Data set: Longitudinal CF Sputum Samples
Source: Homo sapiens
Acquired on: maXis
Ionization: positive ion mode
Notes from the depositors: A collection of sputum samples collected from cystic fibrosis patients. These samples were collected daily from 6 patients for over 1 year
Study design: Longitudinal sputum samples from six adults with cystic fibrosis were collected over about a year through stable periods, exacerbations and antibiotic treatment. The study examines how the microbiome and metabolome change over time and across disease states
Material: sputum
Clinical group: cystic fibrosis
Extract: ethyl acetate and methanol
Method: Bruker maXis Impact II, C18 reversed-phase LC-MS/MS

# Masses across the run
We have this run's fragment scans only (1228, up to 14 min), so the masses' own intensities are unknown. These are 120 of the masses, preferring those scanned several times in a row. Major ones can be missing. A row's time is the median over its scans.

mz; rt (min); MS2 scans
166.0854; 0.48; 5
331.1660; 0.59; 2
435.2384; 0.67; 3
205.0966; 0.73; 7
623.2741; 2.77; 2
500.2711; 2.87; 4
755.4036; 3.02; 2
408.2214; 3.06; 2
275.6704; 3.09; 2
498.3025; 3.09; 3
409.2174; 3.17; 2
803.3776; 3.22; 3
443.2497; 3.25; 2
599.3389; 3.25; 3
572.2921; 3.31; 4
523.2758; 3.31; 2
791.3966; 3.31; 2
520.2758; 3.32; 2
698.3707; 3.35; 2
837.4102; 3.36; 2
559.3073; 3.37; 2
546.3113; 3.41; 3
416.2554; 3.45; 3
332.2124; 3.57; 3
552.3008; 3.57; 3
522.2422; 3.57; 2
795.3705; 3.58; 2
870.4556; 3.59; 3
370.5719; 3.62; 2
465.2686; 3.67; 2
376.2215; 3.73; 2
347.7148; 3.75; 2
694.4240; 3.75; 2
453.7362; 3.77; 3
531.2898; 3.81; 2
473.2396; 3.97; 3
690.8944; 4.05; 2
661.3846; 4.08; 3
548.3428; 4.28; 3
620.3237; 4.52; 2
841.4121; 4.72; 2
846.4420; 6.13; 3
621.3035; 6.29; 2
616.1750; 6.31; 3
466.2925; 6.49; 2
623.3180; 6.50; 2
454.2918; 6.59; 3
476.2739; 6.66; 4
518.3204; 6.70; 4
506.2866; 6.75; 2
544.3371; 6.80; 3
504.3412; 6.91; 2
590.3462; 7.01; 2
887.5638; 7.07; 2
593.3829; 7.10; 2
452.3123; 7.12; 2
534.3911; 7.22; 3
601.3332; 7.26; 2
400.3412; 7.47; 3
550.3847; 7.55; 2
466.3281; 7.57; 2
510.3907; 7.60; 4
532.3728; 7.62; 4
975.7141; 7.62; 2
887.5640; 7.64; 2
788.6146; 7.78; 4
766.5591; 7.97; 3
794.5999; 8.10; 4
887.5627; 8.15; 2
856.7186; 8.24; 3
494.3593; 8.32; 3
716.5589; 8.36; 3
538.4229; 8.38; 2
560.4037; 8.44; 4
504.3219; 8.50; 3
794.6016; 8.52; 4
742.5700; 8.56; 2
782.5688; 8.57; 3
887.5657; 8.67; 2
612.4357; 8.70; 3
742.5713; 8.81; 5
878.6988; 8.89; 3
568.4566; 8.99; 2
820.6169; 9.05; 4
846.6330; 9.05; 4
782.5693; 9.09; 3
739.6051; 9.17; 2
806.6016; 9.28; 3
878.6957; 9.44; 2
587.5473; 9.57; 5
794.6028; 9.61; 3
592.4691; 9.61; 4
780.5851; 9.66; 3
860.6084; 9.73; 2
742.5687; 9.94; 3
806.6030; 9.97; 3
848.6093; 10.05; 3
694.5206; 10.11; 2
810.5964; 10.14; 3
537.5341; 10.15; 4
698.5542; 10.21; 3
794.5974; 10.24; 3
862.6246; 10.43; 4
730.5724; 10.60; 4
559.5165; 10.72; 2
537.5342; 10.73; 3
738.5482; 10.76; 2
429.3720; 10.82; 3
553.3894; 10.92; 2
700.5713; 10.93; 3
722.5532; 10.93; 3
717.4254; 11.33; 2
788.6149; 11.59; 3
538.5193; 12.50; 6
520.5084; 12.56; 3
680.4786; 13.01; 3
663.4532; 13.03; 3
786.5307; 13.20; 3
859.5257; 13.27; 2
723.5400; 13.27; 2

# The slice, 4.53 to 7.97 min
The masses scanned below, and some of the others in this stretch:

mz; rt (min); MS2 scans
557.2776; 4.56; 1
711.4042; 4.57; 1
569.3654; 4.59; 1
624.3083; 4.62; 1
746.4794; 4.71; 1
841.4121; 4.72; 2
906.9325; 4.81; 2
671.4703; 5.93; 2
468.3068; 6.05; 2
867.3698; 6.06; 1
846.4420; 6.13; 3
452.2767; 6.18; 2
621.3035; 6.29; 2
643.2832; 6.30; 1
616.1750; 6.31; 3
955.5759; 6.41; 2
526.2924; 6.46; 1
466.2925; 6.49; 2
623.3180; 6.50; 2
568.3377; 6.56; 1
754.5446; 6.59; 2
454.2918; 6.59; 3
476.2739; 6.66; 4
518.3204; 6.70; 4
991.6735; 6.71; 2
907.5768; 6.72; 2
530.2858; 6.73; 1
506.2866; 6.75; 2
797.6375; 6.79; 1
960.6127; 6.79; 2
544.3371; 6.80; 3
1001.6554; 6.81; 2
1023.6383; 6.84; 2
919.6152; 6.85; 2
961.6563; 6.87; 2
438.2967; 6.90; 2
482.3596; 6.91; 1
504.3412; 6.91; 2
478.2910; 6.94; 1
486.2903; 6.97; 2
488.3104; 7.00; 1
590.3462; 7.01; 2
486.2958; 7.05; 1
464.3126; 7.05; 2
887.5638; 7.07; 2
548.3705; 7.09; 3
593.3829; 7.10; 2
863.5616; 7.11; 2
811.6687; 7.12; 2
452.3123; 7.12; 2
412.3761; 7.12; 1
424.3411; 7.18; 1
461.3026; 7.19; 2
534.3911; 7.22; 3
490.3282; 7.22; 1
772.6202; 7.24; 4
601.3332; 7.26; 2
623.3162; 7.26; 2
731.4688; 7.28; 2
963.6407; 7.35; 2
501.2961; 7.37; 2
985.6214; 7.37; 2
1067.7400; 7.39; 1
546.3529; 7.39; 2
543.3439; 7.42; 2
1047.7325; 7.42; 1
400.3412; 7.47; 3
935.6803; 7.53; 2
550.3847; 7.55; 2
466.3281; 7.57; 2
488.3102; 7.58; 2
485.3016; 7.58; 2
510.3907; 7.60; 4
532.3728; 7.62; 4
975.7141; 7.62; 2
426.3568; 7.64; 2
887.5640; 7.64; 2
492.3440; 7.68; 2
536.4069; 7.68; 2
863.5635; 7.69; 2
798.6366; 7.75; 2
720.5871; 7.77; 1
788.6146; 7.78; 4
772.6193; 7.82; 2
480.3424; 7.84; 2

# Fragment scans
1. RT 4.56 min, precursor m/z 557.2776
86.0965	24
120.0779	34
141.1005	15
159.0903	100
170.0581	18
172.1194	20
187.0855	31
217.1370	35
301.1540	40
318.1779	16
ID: Small ions: 159.0903 C10H11N2+, 86.0965 C5H12N+. Commonly read as 159.0903 (tryptophan immonium), 86.0965 (leucine or isoleucine immonium), though other structures fit.

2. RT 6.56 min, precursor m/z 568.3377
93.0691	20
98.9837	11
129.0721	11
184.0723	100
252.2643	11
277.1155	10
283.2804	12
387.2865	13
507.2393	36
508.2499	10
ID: The ion is C30H51NO7P+. Likely class: Glycerophospholipids.
Peaks:
- 93.0691: C7H9+
- 98.9837: H4O4P+
- 184.0723: C5H15NO4P+
- 387.2865: C25H39O3+ (loss of C5H12NO4P)

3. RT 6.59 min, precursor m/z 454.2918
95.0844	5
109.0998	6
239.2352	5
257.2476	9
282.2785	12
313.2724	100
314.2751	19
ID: LPE 16:0, C21H44NO7P, [M+H]+; lysophosphatidylethanolamine by its class-specific fragments.
Peaks:
- 95.0844: C7H11+
- 109.0998: C8H13+
- 239.2352: C16H31O+
- 257.2476: C16H33O2+ (loss of C5H12NO5P)
- 282.2785: C18H36NO+ (loss of C3H9O6P)
- 313.2724: C19H37O3+ (loss of C2H8NO4P)

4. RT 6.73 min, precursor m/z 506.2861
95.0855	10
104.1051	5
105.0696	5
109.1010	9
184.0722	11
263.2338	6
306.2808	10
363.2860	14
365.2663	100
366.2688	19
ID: The ion is C24H45NO8P+. Likely class: Glycerophospholipids.
Peaks:
- 95.0855: C7H11+
- 105.0696: C8H9+
- 109.1010: C8H13+
- 184.0722: C5H15NO4P+
- 263.2338: C18H31O+
- 363.2860: C23H39O3+ (loss of CH6NO5P)
- 365.2663: C22H37O4+ (loss of C2H8NO4P)

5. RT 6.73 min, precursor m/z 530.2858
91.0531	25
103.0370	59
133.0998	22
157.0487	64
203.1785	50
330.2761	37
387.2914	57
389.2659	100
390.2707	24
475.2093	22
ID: Tentative composition C26H45NO8P+.
Peaks:
- 91.0531: C7H7+
- 133.0998: C10H13+
- 157.0487: C7H9O4+
- 203.1785: C15H23+
- 330.2761: C22H36NO+
- 389.2659: C24H37O4+ (loss of C2H8NO4P)

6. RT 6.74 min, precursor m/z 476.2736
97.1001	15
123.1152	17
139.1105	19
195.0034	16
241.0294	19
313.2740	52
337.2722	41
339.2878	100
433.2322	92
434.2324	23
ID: Elutes with scan 3, and the two masses fit one molecule, C21H44NO7P, as [M+H]+ there and [M+Na]+ here. So this ion is probably C21H44NNaO7P+.
Peaks:
- 97.1001: C7H13+
- 123.1152: C9H15+
- 139.1105: C9H15O+
- 433.2322: C19H39NaO7P+ (loss of C2H5N)

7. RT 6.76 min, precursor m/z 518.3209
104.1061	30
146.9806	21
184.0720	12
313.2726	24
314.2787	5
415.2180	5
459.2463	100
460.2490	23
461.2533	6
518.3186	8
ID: Level 3: C24H50NO7P | [M+Na]+ | LPC 16:0 or isomer. Compound class: lysophosphatidylcholine.
Peaks:
- 104.1061: C5H14NO+
- 146.9806: C2H5NaO4P+
- 313.2726: C19H37O3+
- 415.2180: C19H37NaO6P+ (loss of C5H13NO)
- 459.2463: C21H41NaO7P+ (loss of C3H9N)
- 518.3186: precursor

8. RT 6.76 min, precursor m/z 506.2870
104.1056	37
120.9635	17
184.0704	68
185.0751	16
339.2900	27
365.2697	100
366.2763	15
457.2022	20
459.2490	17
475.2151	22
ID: Tentative composition C24H45NO8P+. A better scan would help confirm this.

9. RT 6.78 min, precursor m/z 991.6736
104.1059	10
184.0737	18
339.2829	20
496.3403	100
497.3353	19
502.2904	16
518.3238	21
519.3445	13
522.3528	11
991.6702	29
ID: Elutes with scan 7, and the two masses fit one molecule, C24H50NO7P, as [M+Na]+ there and [2M+H]+ here. That would make the ion C48H101N2O14P2+.
Peaks:
- 104.1059: C5H14NO+
- 496.3403: C31H46NO4+
- 991.6702: precursor

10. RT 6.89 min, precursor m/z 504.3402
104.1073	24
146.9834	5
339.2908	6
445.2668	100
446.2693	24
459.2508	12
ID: Ion C24H52NNaO6P+, likely [M+Na]+ of C24H52NO6P; structure open.
Peaks:
- 104.1073: C5H14NO+
- 146.9834: C4H4O4P+
- 445.2668: C21H43NaO6P+ (loss of C3H9N)

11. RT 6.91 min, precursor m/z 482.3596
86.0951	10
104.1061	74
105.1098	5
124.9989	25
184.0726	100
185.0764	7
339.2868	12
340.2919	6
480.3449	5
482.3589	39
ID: Comes out with scan 10, and together they fit one molecule, C24H52NO6P, as [M+Na]+ there and [M+H]+ here. C24H52NO6P, [M+H]+: LPC O-16:0 or an isomer (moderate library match). Class: ether lysophosphatidylcholine.
Peaks:
- 86.0951: C5H12N+
- 104.1061: C5H14NO+
- 124.9989: C2H6O4P+
- 184.0726: C5H15NO4P+
- 482.3589: precursor

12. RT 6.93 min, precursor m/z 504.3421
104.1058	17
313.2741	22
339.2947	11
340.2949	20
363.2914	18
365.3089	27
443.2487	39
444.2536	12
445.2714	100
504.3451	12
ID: Appears at about the same time as scan 11, and together they fit one molecule, C24H52NO6P, as [M+H]+ there and [M+Na]+ here. That would make the ion C24H52NNaO6P+.

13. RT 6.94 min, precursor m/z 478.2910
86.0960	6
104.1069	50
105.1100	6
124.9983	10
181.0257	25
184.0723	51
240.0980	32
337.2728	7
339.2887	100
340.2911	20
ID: Tentative composition C23H45NO7P+. Likely class: Glycerophospholipids.
Peaks:
- 86.0960: C5H12N+
- 104.1069: C5H14NO+
- 124.9983: C2H6O4P+
- 181.0257: C5H10O5P+
- 184.0723: C5H15NO4P+
- 240.0980: C8H19NO5P+
- 337.2728: C21H37O3+ (loss of C2H8NO4P)
- 339.2887: C21H39O3+ (loss of C2H6NO4P)

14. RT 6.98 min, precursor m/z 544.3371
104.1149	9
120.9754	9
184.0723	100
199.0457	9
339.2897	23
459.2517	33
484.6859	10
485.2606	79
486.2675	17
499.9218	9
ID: Probably LPC 20:4, C28H50NO7P, as [M+H]+.
Peaks:
- 184.0723: C5H15NO4P+
- 339.2897: C24H37N+•
- 485.2606: C25H42O7P+ (loss of C3H9N)

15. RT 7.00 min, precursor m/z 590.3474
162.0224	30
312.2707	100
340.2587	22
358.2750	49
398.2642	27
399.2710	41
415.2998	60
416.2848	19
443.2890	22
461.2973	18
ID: Ion C28H52N3O8S+, likely [M+H]+ of C28H51N3O8S; structure open. A better scan would help confirm this.
Peaks:
- 312.2707: C19H38NS+
- 358.2750: C20H40NO2S+
- 415.2998: C27H43OS+
- 461.2973: C26H41N2O5+

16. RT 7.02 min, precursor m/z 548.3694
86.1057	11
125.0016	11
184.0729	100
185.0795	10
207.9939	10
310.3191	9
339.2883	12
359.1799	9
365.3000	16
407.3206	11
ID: Probably LPC 20:2, C28H54NO7P, as [M+H]+.
Peaks:
- 184.0729: C5H15NO4P+
- 185.0795: C9H13O4+
- 339.2883: C21H39O3+

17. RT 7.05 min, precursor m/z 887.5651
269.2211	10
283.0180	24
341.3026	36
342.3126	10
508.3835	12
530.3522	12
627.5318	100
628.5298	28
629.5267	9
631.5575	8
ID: Ion C47H84O13P+, likely [M+H]+ of C47H83O13P; structure open. Likely class: Glycerophospholipids.
Peaks:
- 283.0180: C8H12O9P+
- 341.3026: C21H41O3+
- 627.5318: C41H71O4+

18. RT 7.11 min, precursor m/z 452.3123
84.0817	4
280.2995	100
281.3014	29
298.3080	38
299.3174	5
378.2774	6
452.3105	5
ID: A weak lead: LPE O-17:1, C22H46NO6P, [M+H]+. A better scan would help confirm this.
Peaks:
- 280.2995: C19H38N+ (loss of C3H9O6P)
- 298.3080: C19H40NO+ (loss of C3H7O5P)
- 452.3105: precursor

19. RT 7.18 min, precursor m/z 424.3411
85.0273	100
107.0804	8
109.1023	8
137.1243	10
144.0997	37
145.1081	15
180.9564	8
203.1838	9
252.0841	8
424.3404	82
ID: The ion is C25H46NO4+. Likely class: Fatty Acyls.
Peaks:
- 85.0273: C4H5O2+
- 424.3404: precursor

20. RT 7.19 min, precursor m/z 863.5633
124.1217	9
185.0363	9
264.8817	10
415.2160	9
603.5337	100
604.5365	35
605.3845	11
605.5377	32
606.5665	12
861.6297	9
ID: Ion C45H84O13P+, likely [M+H]+ of C45H83O13P; structure open.
Peaks:
- 603.5337: C39H71O4+
- 606.5665: C43H74O+•

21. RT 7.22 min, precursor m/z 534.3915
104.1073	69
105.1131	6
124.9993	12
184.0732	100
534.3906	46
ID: Ion C28H57NO6P+, likely [M+H]+ of C28H56NO6P; structure open. Likely class: Glycerophospholipids.
Peaks:
- 104.1073: C5H14NO+
- 124.9993: C2H6O4P+
- 184.0732: C5H15NO4P+
- 534.3906: precursor

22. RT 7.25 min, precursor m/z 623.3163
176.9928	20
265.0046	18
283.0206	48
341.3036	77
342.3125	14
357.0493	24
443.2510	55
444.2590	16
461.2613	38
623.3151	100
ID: A weak lead: LPI 18:0, C27H53O12P, [M+Na]+.
Peaks:
- 341.3036: C21H41O3+
- 443.2510: C21H41NaO6P+ (loss of C6H12O6)
- 461.2613: C21H43NaO7P+ (loss of C6H10O5)
- 623.3151: precursor

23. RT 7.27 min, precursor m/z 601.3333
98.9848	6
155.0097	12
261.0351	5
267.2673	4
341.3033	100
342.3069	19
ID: Appears at about the same time as scan 22, and together they fit one molecule, C27H53O12P, as [M+Na]+ there and [M+H]+ here. A weak lead: LPI 18:0, C27H53O12P, [M+H]+.
Peaks:
- 155.0097: C3H8O5P+
- 261.0351: C6H14O9P+
- 267.2673: C18H35O+
- 341.3033: C21H41O3+

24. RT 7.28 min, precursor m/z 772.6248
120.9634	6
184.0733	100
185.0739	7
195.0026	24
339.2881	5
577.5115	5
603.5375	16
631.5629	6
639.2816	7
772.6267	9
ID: A weak lead: PC O-36:2, C44H86NO7P, [M+H]+. A better scan would help confirm this.
Peaks:
- 184.0733: C5H15NO4P+
- 339.2881: C21H39O3+
- 631.5629: C41H75O4+

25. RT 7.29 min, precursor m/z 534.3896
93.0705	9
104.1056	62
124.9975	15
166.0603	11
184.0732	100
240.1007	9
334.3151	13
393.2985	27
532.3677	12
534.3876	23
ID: A weak lead: LPC O-20:2, C28H56NO6P, [M+H]+.
Peaks:
- 104.1056: C5H14NO+
- 184.0732: C5H15NO4P+
- 534.3876: precursor

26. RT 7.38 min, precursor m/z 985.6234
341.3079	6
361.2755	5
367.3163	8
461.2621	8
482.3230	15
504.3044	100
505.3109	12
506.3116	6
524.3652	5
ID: Tentative composition C46H96N2NaO14P2+.

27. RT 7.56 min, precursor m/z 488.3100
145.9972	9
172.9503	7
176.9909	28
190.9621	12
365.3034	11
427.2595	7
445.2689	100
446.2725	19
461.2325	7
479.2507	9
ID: A weak lead: LPE O-18:1, C23H48NO6P, [M+Na]+.
Peaks:
- 145.9972: C2H6NNaO3P+
- 176.9909: C3H7NaO5P+
- 445.2689: C21H43NaO6P+ (loss of C2H5N)

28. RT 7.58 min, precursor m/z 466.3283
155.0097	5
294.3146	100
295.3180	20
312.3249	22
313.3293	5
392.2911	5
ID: Appears at about the same time as scan 27, and the two masses fit one molecule, C23H48NO6P, as [M+Na]+ there and [M+H]+ here. So this ion is probably C23H49NO6P+.
Peaks:
- 155.0097: C3H8O5P+
- 294.3146: C20H40N+ (loss of C3H9O6P)
- 312.3249: C20H42NO+ (loss of C3H7O5P)
- 392.2911: C20H43NO4P+ (loss of C3H6O2)

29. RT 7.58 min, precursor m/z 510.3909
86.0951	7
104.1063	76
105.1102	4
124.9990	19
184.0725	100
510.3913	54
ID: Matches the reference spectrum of LPC O-18:0: C26H56NO6P, ion [M+H]+.
Peaks:
- 86.0951: C5H12N+
- 104.1063: C5H14NO+
- 124.9990: C2H6O4P+
- 184.0725: C5H15NO4P+
- 510.3913: precursor

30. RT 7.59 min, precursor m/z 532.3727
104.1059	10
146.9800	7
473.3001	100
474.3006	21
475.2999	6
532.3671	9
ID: Comes out with scan 29, and the two masses fit one molecule, C26H56NO6P, as [M+H]+ there and [M+Na]+ here. [M+Na]+ of C26H56NO6P. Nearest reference: LPC O-18:0; the fit is partial. The spectrum gives chain length, not branching or attachment site.
Peaks:
- 104.1059: C5H14NO+
- 146.9800: C2H5NaO4P+
- 473.3001: C23H47NaO6P+ (loss of C3H9N)
- 532.3671: precursor

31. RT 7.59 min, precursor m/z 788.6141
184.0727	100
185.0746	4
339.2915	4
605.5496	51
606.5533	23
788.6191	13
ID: Lipid: PC 36:1 (C44H86NO8P, [M+H]+).
Peaks:
- 184.0727: C5H15NO4P+
- 788.6191: precursor

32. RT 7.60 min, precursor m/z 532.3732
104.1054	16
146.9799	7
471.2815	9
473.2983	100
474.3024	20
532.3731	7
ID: Comes out with scan 29, and together they fit one molecule, C26H56NO6P, as [M+H]+ there and [M+Na]+ here. C26H56NO6P, [M+Na]+: LPC O-18:0 or an isomer (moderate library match). (ether lysophosphatidylcholine).
Peaks:
- 104.1054: C5H14NO+
- 146.9799: C2H5NaO4P+
- 473.2983: C23H47NaO6P+ (loss of C3H9N)
- 532.3731: precursor

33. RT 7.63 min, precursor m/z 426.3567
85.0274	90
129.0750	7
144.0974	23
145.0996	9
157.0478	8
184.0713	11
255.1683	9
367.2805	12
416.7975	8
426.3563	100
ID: The ion is C25H48NO4+. Likely class: Fatty Acyls.
Peaks:
- 85.0274: C4H5O2+
- 157.0478: C7H9O4+
- 367.2805: C22H39O4+ (loss of C3H9N)
- 426.3563: precursor

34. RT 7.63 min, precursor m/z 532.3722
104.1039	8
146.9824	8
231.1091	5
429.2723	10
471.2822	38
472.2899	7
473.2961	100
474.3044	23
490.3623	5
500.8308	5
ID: Appears at about the same time as scan 29, and the two masses fit one molecule, C26H56NO6P, as [M+H]+ there and [M+Na]+ here. So this ion is probably C26H56NNaO6P+.
Peaks:
- 146.9824: C4H4O4P+
- 429.2723: C21H43NaO5P+ (loss of C5H13NO)
- 473.2961: C23H47NaO6P+ (loss of C3H9N)

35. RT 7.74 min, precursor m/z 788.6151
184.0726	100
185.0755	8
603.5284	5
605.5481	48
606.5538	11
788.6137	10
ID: phosphatidylcholine; PC 36:1; C44H86NO8P; [M+H]+.
Peaks:
- 184.0726: C5H15NO4P+
- 603.5284: C39H71O4+
- 605.5481: C39H73O4+ (loss of C5H14NO4P)
- 788.6137: precursor

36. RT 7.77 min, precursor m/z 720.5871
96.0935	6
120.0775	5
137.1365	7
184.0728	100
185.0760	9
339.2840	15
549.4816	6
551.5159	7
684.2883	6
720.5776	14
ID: [M+H]+ of PC O-32:0, C40H82NO7P (rule-based lipid annotation).
Peaks:
- 184.0728: C5H15NO4P+
- 551.5159: C39H67O+
- 720.5776: precursor

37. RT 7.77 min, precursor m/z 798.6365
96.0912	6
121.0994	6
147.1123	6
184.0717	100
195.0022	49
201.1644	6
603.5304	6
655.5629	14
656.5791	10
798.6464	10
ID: Level 3: PC O-38:3 | C46H88NO7P | [M+H]+.
Peaks:
- 121.0994: C9H13+
- 184.0717: C5H15NO4P+
- 603.5304: C39H71O4+ (loss of C7H18NO3P)
- 655.5629: C43H75O4+

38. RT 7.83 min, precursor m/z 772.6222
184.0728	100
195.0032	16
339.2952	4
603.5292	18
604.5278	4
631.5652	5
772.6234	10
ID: Level 3: PC O-36:2 | C44H86NO7P | [M+H]+.
Peaks:
- 184.0728: C5H15NO4P+
- 195.0032: C5H8O6P+
- 603.5292: C39H71O4+
- 604.5278: C38H70NO4+
- 631.5652: C41H75O4+
- 772.6234: precursor

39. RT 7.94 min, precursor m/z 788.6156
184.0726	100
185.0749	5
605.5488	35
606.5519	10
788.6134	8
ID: Level 3: PC 36:1 | C44H86NO8P | [M+H]+.
Peaks:
- 184.0726: C5H15NO4P+
- 605.5488: C39H73O4+ (loss of C5H14NO4P)
- 788.6134: precursor

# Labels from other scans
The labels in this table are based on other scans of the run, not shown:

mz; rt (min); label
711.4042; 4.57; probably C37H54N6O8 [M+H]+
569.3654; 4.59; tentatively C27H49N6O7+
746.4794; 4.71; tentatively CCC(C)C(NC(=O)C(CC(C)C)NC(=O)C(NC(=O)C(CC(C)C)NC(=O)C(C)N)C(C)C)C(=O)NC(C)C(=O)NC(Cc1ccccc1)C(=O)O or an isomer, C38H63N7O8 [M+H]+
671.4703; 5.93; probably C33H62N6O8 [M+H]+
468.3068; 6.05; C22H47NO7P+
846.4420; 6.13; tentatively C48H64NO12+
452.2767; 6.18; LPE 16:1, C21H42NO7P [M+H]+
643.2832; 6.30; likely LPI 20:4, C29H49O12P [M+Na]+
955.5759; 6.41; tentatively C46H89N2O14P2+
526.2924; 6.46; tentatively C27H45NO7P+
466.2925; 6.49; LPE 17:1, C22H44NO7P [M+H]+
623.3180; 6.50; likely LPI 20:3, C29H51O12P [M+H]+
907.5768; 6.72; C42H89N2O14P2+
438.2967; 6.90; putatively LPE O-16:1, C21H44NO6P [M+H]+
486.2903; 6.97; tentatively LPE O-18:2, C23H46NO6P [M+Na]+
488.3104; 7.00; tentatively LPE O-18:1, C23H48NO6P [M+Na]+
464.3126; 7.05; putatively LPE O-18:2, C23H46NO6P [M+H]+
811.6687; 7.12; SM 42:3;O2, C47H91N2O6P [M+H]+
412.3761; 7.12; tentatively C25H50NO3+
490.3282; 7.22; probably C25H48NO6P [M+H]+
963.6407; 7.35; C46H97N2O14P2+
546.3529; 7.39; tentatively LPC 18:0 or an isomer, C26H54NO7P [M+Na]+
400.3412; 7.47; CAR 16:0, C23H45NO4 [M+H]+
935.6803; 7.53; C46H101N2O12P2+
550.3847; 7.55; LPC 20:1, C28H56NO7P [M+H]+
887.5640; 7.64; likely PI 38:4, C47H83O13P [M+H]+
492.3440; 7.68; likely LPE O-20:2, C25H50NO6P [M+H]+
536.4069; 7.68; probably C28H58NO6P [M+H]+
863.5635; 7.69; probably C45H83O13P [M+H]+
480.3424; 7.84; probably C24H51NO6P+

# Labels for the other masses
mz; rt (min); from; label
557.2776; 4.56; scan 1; not assigned
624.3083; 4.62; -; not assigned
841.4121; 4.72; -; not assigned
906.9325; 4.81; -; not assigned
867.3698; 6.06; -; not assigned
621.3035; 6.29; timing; probably [M+H]+ of the molecule that gives 643.2832 (likely LPI 20:4)
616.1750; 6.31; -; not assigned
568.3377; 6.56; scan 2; C30H51NO7P+
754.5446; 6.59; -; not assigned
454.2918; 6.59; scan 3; LPE 16:0, C21H44NO7P [M+H]+
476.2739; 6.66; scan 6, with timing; probably [M+Na]+ of the molecule that gives 454.2918 (LPE 16:0)
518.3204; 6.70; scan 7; tentatively LPC 16:0 or an isomer, C24H50NO7P [M+Na]+
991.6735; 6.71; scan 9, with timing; probably [2M+H]+ of the molecule that gives 518.3204 (tentatively LPC 16:0 or an isomer)
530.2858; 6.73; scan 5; tentatively C26H45NO8P+
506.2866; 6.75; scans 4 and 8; C24H45NO8P+
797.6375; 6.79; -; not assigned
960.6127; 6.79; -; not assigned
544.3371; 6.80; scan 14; likely LPC 20:4, C28H50NO7P [M+H]+
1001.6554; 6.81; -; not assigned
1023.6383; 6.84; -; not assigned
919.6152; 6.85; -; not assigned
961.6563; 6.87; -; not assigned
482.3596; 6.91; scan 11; tentatively LPC O-16:0 or an isomer, C24H52NO6P [M+H]+
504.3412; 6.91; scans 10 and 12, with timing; probably [M+Na]+ of the molecule that gives 482.3596 (tentatively LPC O-16:0 or an isomer)
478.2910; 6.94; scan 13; tentatively C23H45NO7P+
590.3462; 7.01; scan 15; probably C28H51N3O8S [M+H]+
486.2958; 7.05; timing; probably [M+Na]+ of the molecule that gives 464.3126 (putatively LPE O-18:2)
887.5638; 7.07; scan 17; probably C47H83O13P [M+H]+
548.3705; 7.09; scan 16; likely LPC 20:2, C28H54NO7P [M+H]+
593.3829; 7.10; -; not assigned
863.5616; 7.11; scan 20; probably C45H83O13P [M+H]+
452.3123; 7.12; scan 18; tentatively LPE O-17:1, C22H46NO6P [M+H]+
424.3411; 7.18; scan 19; C25H46NO4+
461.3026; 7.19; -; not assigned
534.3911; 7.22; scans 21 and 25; tentatively LPC O-20:2, C28H56NO6P [M+H]+
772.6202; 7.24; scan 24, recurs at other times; tentatively PC O-36:2, C44H86NO7P [M+H]+ (perhaps background, or a peak's tail)
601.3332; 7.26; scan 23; tentatively LPI 18:0, C27H53O12P [M+H]+
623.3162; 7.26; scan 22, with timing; probably [M+Na]+ of the molecule that gives 601.3332 (tentatively LPI 18:0)
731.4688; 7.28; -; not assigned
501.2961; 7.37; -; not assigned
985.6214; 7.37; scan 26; tentatively C46H96N2NaO14P2+
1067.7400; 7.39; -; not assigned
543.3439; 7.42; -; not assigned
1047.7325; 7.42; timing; probably [2M+H]+ of the molecule that gives 546.3529 (tentatively LPC 18:0 or an isomer)
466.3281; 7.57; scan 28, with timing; probably [M+H]+ of the molecule that gives 488.3102 (tentatively LPE O-18:1)
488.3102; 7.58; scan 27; tentatively LPE O-18:1, C23H48NO6P [M+Na]+
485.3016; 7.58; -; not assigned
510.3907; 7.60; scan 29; putatively LPC O-18:0, C26H56NO6P [M+H]+
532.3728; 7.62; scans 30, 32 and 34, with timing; probably [M+Na]+ of the molecule that gives 510.3907 (putatively LPC O-18:0)
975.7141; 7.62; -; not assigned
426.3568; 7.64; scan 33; C25H48NO4+
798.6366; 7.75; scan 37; PC O-38:3, C46H88NO7P [M+H]+
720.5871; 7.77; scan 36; PC O-32:0, C40H82NO7P [M+H]+
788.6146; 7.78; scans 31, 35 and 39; PC 36:1, C44H86NO8P [M+H]+
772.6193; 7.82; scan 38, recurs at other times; PC O-36:2, C44H86NO7P [M+H]+ (perhaps background, or a peak's tail)

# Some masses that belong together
- At 6.30 min, 2 masses probably come from one molecule, likely LPI 20:4 (C29H49O12P): 643.2832 [M+Na]+ and 621.3035 [M+H]+.
- At 6.59 min, 2 masses probably come from one molecule, LPE 16:0 (C21H44NO7P): 454.2918 [M+H]+ and 476.2739 [M+Na]+.
- At 6.70 min, 2 masses probably come from one molecule, tentatively LPC 16:0 or an isomer (C24H50NO7P): 518.3204 [M+Na]+ and 991.6735 [2M+H]+.
- At 6.91 min, 2 masses probably come from one molecule, tentatively LPC O-16:0 or an isomer (C24H52NO6P): 482.3596 [M+H]+ and 504.3412 [M+Na]+.
- At 7.05 min, 2 masses probably come from one molecule, putatively LPE O-18:2 (C23H46NO6P): 464.3126 [M+H]+ and 486.2958 [M+Na]+.
- At 7.26 min, 2 masses probably come from one molecule, tentatively LPI 18:0 (C27H53O12P): 601.3332 [M+H]+ and 623.3162 [M+Na]+.
- At 7.39 min, 2 masses probably come from one molecule, tentatively LPC 18:0 or an isomer (C26H54NO7P): 546.3529 [M+Na]+ and 1047.7325 [2M+H]+.
- At 7.58 min, 2 masses probably come from one molecule, tentatively LPE O-18:1 (C23H48NO6P): 488.3102 [M+Na]+ and 466.3281 [M+H]+.
- At 7.60 min, 2 masses probably come from one molecule, putatively LPC O-18:0 (C26H56NO6P): 510.3907 [M+H]+ and 532.3728 [M+Na]+.